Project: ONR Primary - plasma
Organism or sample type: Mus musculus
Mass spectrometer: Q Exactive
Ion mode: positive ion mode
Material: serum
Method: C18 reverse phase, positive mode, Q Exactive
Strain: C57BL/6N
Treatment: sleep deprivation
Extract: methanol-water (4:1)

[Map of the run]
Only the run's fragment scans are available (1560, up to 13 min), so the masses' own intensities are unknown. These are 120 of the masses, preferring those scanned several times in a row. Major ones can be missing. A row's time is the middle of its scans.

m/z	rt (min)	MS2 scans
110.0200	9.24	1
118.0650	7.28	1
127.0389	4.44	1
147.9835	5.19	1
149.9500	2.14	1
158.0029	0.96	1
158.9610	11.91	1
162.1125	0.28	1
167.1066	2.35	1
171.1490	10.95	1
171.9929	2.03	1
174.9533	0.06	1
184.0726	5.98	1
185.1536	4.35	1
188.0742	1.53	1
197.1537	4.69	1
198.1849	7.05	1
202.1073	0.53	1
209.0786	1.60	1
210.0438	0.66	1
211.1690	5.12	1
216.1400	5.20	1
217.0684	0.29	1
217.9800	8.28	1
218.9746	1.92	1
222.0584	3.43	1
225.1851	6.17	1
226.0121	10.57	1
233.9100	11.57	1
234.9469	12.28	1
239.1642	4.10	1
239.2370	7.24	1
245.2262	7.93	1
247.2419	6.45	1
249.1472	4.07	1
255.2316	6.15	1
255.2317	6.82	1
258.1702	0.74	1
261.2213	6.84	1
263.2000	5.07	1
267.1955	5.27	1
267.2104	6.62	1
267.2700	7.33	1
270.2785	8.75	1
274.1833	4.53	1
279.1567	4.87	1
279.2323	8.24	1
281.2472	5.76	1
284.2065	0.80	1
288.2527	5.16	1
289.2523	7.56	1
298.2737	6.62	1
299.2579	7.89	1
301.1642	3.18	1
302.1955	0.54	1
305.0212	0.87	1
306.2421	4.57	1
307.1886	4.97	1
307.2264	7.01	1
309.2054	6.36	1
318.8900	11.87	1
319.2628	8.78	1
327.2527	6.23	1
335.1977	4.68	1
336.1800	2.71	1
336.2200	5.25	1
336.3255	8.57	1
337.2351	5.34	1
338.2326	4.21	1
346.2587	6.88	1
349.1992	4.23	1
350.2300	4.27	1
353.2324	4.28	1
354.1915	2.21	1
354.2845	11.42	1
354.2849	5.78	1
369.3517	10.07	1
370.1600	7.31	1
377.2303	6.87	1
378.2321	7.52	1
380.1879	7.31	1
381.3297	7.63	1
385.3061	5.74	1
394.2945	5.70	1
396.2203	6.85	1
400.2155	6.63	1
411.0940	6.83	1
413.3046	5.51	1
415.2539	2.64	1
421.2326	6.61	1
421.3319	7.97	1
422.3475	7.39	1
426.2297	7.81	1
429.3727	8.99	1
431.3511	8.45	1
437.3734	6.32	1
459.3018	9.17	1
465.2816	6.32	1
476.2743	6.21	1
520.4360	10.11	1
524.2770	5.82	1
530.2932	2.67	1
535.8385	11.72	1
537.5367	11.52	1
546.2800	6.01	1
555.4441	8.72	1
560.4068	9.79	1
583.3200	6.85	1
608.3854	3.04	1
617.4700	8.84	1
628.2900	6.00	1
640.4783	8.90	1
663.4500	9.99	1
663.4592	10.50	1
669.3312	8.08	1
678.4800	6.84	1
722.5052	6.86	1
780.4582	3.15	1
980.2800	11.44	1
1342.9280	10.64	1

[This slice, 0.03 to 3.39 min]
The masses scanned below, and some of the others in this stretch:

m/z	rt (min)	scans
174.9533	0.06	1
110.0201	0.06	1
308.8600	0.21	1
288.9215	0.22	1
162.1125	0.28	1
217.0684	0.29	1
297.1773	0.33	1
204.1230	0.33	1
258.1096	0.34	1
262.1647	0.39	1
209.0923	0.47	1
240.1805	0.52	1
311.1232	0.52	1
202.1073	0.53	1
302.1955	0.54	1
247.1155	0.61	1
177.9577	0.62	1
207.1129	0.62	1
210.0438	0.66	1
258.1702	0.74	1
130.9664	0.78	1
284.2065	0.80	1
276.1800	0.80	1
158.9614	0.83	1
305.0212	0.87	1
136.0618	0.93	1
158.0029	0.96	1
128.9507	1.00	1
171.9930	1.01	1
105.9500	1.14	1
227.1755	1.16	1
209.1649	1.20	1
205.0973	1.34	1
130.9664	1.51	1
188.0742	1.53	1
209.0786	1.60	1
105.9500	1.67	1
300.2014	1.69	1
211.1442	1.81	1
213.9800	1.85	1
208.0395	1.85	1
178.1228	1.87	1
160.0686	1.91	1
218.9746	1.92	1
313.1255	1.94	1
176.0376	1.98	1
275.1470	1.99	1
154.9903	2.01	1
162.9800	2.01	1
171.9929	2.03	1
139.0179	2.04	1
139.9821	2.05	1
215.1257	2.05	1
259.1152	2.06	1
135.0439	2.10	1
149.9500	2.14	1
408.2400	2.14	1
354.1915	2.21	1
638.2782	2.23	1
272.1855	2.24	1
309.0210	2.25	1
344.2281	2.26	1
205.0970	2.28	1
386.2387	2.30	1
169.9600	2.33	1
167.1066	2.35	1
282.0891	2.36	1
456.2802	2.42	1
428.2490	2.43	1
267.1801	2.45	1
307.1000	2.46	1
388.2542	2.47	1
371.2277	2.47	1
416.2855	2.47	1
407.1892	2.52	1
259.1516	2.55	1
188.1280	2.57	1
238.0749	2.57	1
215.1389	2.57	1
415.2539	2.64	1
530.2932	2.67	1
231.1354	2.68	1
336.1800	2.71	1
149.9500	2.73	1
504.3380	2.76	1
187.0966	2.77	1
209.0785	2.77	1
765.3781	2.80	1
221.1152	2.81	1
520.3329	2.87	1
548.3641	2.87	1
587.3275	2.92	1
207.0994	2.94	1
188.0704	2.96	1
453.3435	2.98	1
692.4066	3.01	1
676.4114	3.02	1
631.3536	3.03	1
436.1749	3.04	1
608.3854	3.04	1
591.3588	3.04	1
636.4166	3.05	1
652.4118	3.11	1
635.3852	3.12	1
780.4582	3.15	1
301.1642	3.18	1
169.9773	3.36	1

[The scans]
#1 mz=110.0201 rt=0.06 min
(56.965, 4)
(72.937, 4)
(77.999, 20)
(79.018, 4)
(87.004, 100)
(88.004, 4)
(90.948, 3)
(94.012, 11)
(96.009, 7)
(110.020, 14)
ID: Likely inorganic or metal-containing ion. Confidence 0.92.

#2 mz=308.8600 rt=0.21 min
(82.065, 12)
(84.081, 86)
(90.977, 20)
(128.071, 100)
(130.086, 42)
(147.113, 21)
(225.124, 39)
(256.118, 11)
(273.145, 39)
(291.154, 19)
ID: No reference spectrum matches. No formula scored well. Low-mass fragments fit 84.081 C5H10N+, 82.065 C5H8N+.

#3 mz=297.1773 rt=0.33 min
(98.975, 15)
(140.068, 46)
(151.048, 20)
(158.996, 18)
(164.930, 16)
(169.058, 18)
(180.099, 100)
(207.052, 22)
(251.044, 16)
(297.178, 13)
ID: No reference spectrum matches. No formula scored well.

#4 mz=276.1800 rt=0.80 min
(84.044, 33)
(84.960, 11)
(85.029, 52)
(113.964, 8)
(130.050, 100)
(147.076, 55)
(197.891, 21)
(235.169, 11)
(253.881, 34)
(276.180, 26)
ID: Tentatively the lipid CAR 6:0;O (C13H25NO5, [M+H]+). This scan alone may not settle the call. Confidence 0.56.

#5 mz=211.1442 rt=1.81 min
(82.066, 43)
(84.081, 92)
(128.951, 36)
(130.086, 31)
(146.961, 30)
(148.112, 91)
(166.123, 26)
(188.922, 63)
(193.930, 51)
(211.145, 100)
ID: Best ion formula, uncertain: C11H19N2O2+. This scan alone may not settle the call.

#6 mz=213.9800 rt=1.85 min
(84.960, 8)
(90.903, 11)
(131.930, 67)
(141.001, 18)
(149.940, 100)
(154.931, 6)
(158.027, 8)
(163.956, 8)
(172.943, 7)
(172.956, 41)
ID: Likely inorganic or metal-containing ion. Confidence 0.80.

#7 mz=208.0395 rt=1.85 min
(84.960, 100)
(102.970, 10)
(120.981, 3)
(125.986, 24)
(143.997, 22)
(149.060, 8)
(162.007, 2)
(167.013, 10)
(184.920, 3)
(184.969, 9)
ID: Probably not a sample metabolite as such: calcium adduct ion, CaC7H10N3O2+. Confidence 0.66.

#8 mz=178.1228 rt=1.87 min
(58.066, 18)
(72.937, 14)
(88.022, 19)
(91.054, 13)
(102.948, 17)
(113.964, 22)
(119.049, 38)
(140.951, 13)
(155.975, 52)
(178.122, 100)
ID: Assigned ions: 119.049 C8H7O+, 91.054 C7H7+, 58.066 C3H8N+. Ion formula C11H16NO+; adduct and structure open. Some main peaks are unassigned, so the spectrum may be mixed.

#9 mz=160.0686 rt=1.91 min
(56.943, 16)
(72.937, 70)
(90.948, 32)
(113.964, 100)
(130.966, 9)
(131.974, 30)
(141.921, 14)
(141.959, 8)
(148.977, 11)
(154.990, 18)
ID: Likely inorganic or metal-containing ion. Confidence 0.80.

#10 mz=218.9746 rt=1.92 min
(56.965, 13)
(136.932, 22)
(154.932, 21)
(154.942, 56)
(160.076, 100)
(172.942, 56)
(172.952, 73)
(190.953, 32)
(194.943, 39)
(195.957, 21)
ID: Likely inorganic or metal-containing ion. Confidence 0.80.

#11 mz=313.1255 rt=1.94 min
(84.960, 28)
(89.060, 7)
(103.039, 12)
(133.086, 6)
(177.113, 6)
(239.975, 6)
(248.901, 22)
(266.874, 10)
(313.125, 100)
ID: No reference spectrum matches. No formula scored well. Low-mass fragments fit 133.086 C6H13O3+, 103.039 C4H7O3+, 89.060 C4H9O2+.

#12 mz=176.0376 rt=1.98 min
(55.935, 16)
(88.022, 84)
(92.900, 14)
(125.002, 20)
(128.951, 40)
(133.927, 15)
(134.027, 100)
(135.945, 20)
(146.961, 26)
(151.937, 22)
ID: Peaks explained: 134.027 C4H8NO2S+, 88.022 C3H6NS+. [M+H]+ of C6H9NO3S; best candidate, uncertain: CC(=O)N1CSCC1C(=O)O. Some main peaks are unassigned, so the spectrum may be mixed.

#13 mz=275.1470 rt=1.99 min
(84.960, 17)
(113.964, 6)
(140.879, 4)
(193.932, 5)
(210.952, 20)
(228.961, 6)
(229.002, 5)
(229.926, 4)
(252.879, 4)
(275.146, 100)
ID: Ion formula C11H24NaO6+; adduct and structure open. Another ion of the same compound would help confirm this.

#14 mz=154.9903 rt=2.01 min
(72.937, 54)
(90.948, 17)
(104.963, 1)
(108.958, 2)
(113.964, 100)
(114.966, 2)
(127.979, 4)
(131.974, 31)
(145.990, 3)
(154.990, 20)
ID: Likely inorganic or metal-containing ion. Confidence 0.80.

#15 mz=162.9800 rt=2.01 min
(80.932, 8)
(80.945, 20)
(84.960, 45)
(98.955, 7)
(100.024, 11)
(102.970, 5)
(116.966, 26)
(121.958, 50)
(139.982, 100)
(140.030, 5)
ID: Likely inorganic or metal-containing ion. Confidence 0.80.

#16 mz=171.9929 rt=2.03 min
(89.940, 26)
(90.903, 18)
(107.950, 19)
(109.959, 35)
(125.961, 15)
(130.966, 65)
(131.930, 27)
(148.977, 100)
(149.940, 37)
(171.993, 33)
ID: Likely inorganic or metal-containing ion. Confidence 0.80.

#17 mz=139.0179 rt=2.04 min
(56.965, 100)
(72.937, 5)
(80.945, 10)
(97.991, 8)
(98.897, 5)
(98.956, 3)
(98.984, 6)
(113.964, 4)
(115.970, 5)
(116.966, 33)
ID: Likely inorganic or metal-containing ion. Confidence 0.80.

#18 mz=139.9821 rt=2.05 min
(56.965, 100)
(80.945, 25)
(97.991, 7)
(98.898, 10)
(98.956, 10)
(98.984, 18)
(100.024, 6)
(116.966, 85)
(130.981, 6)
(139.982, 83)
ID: Likely inorganic or metal-containing ion. Confidence 0.80.

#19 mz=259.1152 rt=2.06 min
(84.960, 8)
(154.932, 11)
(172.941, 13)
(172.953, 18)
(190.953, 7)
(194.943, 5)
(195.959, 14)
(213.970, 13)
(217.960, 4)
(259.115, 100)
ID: Likely inorganic or metal-containing ion. This scan alone may not settle the call. Confidence 0.78.

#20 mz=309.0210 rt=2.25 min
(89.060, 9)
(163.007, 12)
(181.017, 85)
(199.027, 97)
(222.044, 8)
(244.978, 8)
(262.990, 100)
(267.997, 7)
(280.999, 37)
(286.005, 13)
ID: Probably not a sample metabolite as such: calcium adduct ion, CaC11H13N2O4S+. Confidence 0.67.

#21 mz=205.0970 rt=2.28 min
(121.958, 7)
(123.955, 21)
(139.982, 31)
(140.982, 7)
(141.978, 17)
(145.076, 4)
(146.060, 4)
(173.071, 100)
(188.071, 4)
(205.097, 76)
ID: Peaks explained: 188.071 C11H10NO2+, 173.071 C10H9N2O+, 146.060 C9H8NO+, 145.076 C9H9N2+. C11H13N2O2+; most likely C11H12N2O2 as [M+H]+. No structure assigned. Confidence 0.91.
Candidates for C11H12N2O2 [M+H]+, with the chance of each:
2-(dimethoxymethyl)-1,8-naphthyridine, COC(OC)c1ccc2cccnc2n1: 13%
methyl 4-amino-1-methylindole-5-carboxylate, COC(=O)c1ccc2c(ccn2C)c1N: 5%
2-(dimethoxymethyl)-1,6-naphthyridine, COC(OC)c1ccc2cnccc2n1: 5%
not listed: 77%

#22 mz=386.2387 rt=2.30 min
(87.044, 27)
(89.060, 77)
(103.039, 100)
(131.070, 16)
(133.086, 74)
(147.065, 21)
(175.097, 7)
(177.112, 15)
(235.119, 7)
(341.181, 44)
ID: Peaks explained: 103.039 C4H7O3+, 89.060 C4H9O2+. C16H36NO9+; most likely C16H32O9 as [M+NH4]+. No structure assigned. Confidence 0.96.
Candidates for C16H32O9 [M+NH4]+, with the chance of each:
CCOC(=O)COCCOCCOCCOCCOCCOCCO: 14%
not listed: 86%

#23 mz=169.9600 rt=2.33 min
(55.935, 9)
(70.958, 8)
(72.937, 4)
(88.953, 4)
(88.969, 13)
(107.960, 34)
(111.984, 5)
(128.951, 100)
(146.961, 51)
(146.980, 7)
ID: Likely inorganic or metal-containing ion. Confidence 0.80.

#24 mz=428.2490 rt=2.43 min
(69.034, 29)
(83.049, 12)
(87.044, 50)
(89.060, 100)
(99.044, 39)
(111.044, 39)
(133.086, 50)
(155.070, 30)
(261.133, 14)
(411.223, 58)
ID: Fragment formulas: 411.223 C18H35O10+, 133.086 C6H13O3+, 111.044 C6H7O2+, 99.044 C5H7O2+, 89.060 C4H9O2+, 87.044 C4H7O2+. C18H38NO10+; most likely C18H34O10 as [M+NH4]+. No structure assigned. Confidence 0.98.

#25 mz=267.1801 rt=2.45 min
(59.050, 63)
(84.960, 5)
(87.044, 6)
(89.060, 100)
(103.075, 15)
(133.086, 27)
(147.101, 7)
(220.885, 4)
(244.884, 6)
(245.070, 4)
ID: Fragments: 147.101 C7H15O3+, 133.086 C6H13O3+, 103.075 C5H11O2+, 89.060 C4H9O2+, 87.044 C4H7O2+, 59.050 C3H7O+. C12H27O6+; most likely C12H26O6 as [M+H]+. No structure assigned. Confidence 0.98. Class: Organooxygen compounds.
Candidates for C12H26O6 [M+H]+, with the chance of each:
CC(O)COCCOCCOCCOCC(C)O: 8%
CC(CO)OCCOCCOCCOC(C)CO: 5%
OCCCOCCOCCOCCOCCCO: 5%
CC(CO)OCC(C)OCCOCCOCCO (in silico): 4%
CC(O)COC(C)COCCOCCOCCO (in silico): 3%
not listed: 75%

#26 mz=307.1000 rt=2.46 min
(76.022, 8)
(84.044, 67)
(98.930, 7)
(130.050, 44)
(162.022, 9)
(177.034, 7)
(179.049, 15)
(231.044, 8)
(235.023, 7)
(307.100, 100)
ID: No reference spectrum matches. No formula scored well. Low-mass fragments fit 130.050 C5H8NO3+, 84.044 C4H6NO+.

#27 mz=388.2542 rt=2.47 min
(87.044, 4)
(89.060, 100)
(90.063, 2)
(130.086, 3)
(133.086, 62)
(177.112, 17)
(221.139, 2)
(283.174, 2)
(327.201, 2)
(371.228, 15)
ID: Assigned product ions: 177.112 C8H17O4+, 133.086 C6H13O3+, 89.060 C4H9O2+. Octaethylene glycol, OCCOCCOCCOCCOCCOCCOCCOCCO; C16H34O9, [M+NH4]+. No standard was run. Confidence 0.90. Class: Organooxygen compounds.
Candidates for C16H34O9 [M+NH4]+, with the chance of each:
Octaethylene glycol, OCCOCCOCCOCCOCCOCCOCCOCCO: 90%
not listed: 10%

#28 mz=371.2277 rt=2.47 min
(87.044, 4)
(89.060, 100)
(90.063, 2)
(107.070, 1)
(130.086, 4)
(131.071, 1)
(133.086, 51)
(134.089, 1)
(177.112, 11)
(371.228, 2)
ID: Appears at about the same time as scan 27, and together they fit one molecule, C16H34O9, as [M+NH4]+ there and [M+H]+ here. Assigned product ions: 177.112 C8H17O4+, 133.086 C6H13O3+, 89.060 C4H9O2+. Octaethylene glycol, OCCOCCOCCOCCOCCOCCOCCOCCO; C16H34O9, [M+H]+. No standard was run. Confidence 0.92. Class: Organooxygen compounds.
Candidates for C16H34O9 [M+H]+, with the chance of each:
Octaethylene glycol, OCCOCCOCCOCCOCCOCCOCCOCCO: 92%
not listed: 8%

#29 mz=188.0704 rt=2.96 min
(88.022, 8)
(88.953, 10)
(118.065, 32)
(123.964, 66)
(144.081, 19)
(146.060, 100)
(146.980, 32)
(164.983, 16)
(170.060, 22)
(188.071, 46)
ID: Assigned product ions: 146.060 C9H8NO+, 118.065 C8H8N+. Ion formula C11H10NO2+; adduct and structure open. Confidence 0.98.

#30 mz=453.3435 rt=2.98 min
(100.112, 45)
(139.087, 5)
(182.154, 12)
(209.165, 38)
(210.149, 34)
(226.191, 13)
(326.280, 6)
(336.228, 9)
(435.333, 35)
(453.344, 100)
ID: Fragments: 435.333 C24H43N4O3+, 209.165 C12H21N2O+, 100.112 C6H14N+. Ion formula C24H45N4O4+; adduct and structure open. Confidence 1.00. Class: Lactams.

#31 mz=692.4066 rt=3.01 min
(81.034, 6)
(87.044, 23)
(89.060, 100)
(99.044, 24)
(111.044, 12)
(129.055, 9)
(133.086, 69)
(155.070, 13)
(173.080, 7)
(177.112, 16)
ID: Peaks explained: 133.086 C6H13O3+, 99.044 C5H7O2+, 89.060 C4H9O2+, 87.044 C4H7O2+. C30H62NO16+; most likely C30H58O16 as [M+NH4]+. No structure assigned. Confidence 0.96.

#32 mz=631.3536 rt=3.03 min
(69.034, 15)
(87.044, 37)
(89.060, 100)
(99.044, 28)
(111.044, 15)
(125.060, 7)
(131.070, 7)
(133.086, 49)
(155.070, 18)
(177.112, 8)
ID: Fragments: 155.070 C8H11O3+, 133.086 C6H13O3+, 99.044 C5H7O2+, 89.060 C4H9O2+, 87.044 C4H7O2+, 69.034 C4H5O+. Ion formula C28H55O15+; adduct and structure open. Confidence 0.93.

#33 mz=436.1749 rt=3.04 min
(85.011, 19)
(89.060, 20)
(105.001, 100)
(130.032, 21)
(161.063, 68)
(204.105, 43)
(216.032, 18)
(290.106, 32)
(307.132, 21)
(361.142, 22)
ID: Fragments: 161.063 C7H13O2S+, 105.001 C3H5O2S+. C17H30N3O8S+; most likely C17H29N3O8S as [M+H]+. No structure assigned. Confidence 0.98. Class: Carboxylic acids and derivatives.
Candidates for C17H29N3O8S [M+H]+, with the chance of each:
CCCCOC(=O)CCSCC(NC(=O)CCC(N)C(=O)O)C(=O)NCC(=O)O (in silico): 22%
not listed: 78%

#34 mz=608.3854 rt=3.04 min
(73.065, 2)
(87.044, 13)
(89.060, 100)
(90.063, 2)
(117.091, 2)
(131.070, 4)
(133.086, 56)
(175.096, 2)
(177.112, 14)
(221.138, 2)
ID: [M+NH4]+ of C26H54O14. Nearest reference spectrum HO-PEG13-OH, OCCOCCOCCOCCOCCOCCOCCOCCOCCOCCOCCOCCOCCO; the fit is partial, so an isomer is as likely.

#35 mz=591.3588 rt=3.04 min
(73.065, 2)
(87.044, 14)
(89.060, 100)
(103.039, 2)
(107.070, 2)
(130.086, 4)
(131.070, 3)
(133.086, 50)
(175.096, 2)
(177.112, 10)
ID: Comes out with scan 34, and together they fit one molecule, C26H54O14, as [M+NH4]+ there and [M+H]+ here. Assigned ions: 177.112 C8H17O4+, 175.096 C8H15O4+, 133.086 C6H13O3+, 131.070 C6H11O3+, 89.060 C4H9O2+, 87.044 C4H7O2+. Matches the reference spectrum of HO-PEG13-OH. Formula C26H54O14, ion [M+H]+, structure OCCOCCOCCOCCOCCOCCOCCOCCOCCOCCOCCOCCOCCO.

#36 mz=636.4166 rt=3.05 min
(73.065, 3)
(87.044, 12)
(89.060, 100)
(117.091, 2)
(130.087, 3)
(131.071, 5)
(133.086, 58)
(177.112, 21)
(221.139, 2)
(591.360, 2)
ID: Assigned ions: 177.112 C8H17O4+, 133.086 C6H13O3+, 131.071 C6H11O3+, 89.060 C4H9O2+, 87.044 C4H7O2+. C28H62NO14+; most likely C28H58O14 as [M+NH4]+. No structure assigned. Confidence 0.94. Class: Organooxygen compounds.
Candidates for C28H58O14 [M+NH4]+, with the chance of each:
CCOCCOCCOCCOCCOCCOCCOCCOCCOCCOCCOCCOCCOCCO: 19%
OCCOCCOCCOCCOCCOCCOCCCCOCCOCCOCCOCCOCCOCCO (in silico): 13%
not listed: 68%

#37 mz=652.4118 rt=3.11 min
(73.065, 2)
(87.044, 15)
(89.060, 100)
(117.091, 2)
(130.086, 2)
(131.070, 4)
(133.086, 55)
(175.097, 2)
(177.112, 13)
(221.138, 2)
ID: Assigned product ions: 177.112 C8H17O4+, 133.086 C6H13O3+, 89.060 C4H9O2+, 87.044 C4H7O2+. Formula C28H58O15, ion [M+NH4]+. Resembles HO-PEG14-OH (OCCOCCOCCOCCOCCOCCOCCOCCOCCOCCOCCOCCOCCOCCO) but not peak for peak; possibly an isomer.

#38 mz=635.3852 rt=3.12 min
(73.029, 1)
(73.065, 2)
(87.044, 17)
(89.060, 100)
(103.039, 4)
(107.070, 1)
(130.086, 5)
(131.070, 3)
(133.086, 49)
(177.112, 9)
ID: Appears at about the same time as scan 37, and the two masses fit one molecule, C28H58O15, as [M+NH4]+ there and [M+H]+ here. Assigned product ions: 177.112 C8H17O4+, 133.086 C6H13O3+, 89.060 C4H9O2+, 87.044 C4H7O2+. [M+H]+ of C28H58O15, probably HO-PEG14-OH, OCCOCCOCCOCCOCCOCCOCCOCCOCCOCCOCCOCCOCCOCCO. Confidence 0.83. Class: Organooxygen compounds.
Candidates for C28H58O15 [M+H]+, with the chance of each:
HO-PEG14-OH, OCCOCCOCCOCCOCCOCCOCCOCCOCCOCCOCCOCCOCCOCCO: 83%
not listed: 17%

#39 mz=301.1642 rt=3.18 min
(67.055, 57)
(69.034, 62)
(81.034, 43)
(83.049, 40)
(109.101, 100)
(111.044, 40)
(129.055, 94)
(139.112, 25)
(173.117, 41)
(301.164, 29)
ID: Assigned product ions: 173.117 C9H17O3+, 129.055 C6H9O3+, 109.101 C8H13+, 81.034 C5H5O+, 69.034 C4H5O+, 67.055 C5H7+. Ion formula C15H25O6+; adduct and structure open. Confidence 0.97.

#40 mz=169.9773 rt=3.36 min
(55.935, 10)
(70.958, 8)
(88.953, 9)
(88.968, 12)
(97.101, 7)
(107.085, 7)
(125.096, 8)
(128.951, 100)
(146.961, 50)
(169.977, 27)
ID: Likely inorganic or metal-containing ion. Confidence 0.80.

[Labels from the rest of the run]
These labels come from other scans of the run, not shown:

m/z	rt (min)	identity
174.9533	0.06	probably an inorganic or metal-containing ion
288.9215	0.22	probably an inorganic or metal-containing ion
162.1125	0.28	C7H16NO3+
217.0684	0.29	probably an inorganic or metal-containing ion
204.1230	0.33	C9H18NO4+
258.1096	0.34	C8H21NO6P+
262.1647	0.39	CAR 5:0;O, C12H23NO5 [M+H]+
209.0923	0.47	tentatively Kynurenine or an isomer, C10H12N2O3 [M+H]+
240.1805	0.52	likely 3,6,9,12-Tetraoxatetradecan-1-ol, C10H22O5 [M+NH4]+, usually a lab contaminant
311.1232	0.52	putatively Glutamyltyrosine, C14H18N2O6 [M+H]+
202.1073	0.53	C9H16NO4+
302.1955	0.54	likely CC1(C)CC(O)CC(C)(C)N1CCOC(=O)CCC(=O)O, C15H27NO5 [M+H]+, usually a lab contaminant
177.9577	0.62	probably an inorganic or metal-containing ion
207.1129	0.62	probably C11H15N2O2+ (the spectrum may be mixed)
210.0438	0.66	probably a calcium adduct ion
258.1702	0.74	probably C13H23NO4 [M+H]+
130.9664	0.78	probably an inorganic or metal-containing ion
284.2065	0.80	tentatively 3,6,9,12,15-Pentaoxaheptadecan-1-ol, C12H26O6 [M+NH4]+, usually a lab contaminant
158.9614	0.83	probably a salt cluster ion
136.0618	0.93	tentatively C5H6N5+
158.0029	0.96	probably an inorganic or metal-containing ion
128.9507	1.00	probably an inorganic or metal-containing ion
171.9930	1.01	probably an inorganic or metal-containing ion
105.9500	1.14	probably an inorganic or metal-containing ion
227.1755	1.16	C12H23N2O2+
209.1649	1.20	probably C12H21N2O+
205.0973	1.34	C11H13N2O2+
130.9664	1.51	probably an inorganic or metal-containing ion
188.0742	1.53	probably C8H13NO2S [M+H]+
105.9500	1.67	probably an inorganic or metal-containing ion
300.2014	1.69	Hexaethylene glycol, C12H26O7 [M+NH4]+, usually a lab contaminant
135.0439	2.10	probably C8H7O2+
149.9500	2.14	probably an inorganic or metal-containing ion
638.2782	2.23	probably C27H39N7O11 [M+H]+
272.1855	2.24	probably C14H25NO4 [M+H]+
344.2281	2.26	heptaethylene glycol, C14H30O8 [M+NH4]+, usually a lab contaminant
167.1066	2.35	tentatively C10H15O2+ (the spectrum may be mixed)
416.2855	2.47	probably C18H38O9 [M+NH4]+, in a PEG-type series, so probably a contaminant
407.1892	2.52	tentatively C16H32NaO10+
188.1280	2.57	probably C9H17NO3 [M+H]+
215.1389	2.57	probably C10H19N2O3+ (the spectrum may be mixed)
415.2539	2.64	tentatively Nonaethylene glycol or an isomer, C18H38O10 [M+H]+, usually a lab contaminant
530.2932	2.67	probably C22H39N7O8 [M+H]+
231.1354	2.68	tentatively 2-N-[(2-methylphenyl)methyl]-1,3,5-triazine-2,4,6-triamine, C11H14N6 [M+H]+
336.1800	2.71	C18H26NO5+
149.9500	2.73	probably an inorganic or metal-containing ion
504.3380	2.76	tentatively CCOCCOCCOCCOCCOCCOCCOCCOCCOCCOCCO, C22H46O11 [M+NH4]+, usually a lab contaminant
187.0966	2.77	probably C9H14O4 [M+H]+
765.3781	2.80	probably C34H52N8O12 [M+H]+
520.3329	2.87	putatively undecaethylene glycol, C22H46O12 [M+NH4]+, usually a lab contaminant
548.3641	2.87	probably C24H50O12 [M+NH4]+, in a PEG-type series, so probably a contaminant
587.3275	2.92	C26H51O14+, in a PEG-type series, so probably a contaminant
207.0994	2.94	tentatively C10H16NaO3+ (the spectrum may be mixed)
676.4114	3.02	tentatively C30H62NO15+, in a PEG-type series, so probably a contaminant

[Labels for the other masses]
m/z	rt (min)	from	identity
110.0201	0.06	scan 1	probably an inorganic or metal-containing ion
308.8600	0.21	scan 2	unknown
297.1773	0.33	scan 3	unknown
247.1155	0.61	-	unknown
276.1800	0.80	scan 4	tentatively CAR 6:0;O, C13H25NO5 [M+H]+
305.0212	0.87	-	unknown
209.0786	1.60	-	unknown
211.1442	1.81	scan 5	tentatively C11H19N2O2+
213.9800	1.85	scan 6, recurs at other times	probably an inorganic or metal-containing ion (perhaps background, or a peak's tail)
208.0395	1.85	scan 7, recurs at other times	probably a calcium adduct ion (perhaps background, or a peak's tail)
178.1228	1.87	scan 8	probably C11H16NO+ (the spectrum may be mixed)
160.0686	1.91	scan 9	probably an inorganic or metal-containing ion
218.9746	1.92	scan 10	probably an inorganic or metal-containing ion
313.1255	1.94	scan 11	unknown
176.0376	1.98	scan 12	tentatively CC(=O)N1CSCC1C(=O)O, C6H9NO3S [M+H]+ (the spectrum may be mixed)
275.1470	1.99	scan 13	probably C11H24NaO6+
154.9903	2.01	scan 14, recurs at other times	probably an inorganic or metal-containing ion (perhaps background, or a peak's tail)
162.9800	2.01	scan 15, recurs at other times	probably an inorganic or metal-containing ion (perhaps background, or a peak's tail)
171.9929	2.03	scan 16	probably an inorganic or metal-containing ion
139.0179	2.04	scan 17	probably an inorganic or metal-containing ion
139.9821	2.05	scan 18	probably an inorganic or metal-containing ion
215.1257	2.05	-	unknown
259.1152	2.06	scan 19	probably an inorganic or metal-containing ion
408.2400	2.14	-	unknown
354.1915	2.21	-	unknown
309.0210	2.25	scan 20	probably a calcium adduct ion
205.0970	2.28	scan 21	probably C11H12N2O2 [M+H]+
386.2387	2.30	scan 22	probably C16H32O9 [M+NH4]+
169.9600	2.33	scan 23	probably an inorganic or metal-containing ion
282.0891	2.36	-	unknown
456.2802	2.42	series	likely a PEG-type polymer or detergent, one of a series 44.026 Da apart in neutral mass
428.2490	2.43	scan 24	probably C18H34O10 [M+NH4]+, in a PEG-type series, so probably a contaminant
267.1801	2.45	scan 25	probably C12H26O6 [M+H]+
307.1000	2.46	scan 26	unknown
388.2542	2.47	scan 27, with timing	probably [M+NH4]+ of the molecule that gives 371.2277 (Octaethylene glycol), usually a lab contaminant
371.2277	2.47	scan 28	Octaethylene glycol, C16H34O9 [M+H]+, usually a lab contaminant
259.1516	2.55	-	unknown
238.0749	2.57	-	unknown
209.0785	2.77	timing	probably [M+Na]+ of the molecule that gives 187.0966 (C9H14O4)
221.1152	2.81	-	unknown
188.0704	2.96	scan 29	C11H10NO2+
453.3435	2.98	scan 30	C24H45N4O4+
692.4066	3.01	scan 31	probably C30H58O16 [M+NH4]+, in a PEG-type series, so probably a contaminant
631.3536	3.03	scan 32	C28H55O15+, in a PEG-type series, so probably a contaminant
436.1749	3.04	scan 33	probably C17H29N3O8S [M+H]+
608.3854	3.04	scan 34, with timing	probably [M+NH4]+ of the molecule that gives 591.3588 (putatively HO-PEG13-OH), usually a lab contaminant
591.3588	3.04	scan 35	putatively HO-PEG13-OH, C26H54O14 [M+H]+, usually a lab contaminant
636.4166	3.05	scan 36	probably C28H58O14 [M+NH4]+, in a PEG-type series, so probably a contaminant
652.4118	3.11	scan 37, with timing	probably [M+NH4]+ of the molecule that gives 635.3852 (likely HO-PEG14-OH), usually a lab contaminant
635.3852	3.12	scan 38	likely HO-PEG14-OH, C28H58O15 [M+H]+, usually a lab contaminant
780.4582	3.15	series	likely a PEG-type polymer or detergent, one of a series 44.026 Da apart in neutral mass
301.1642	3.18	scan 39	C15H25O6+
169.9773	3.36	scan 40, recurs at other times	probably an inorganic or metal-containing ion (perhaps background, or a peak's tail)

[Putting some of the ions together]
- At 2.47 min, 2 masses probably come from one molecule, Octaethylene glycol (C16H34O9), usually a lab contaminant: 371.2277 [M+H]+ and 388.2542 [M+NH4]+.
- At 2.77 min, 2 masses probably come from one molecule, C9H14O4: 187.0966 [M+H]+ and 209.0785 [M+Na]+.
- At 3.04 min, 2 masses probably come from one molecule, putatively HO-PEG13-OH (C26H54O14), usually a lab contaminant: 591.3588 [M+H]+ and 608.3854 [M+NH4]+.
- At 3.12 min, 2 masses probably come from one molecule, likely HO-PEG14-OH (C28H58O15), usually a lab contaminant: 635.3852 [M+H]+ and 652.4118 [M+NH4]+.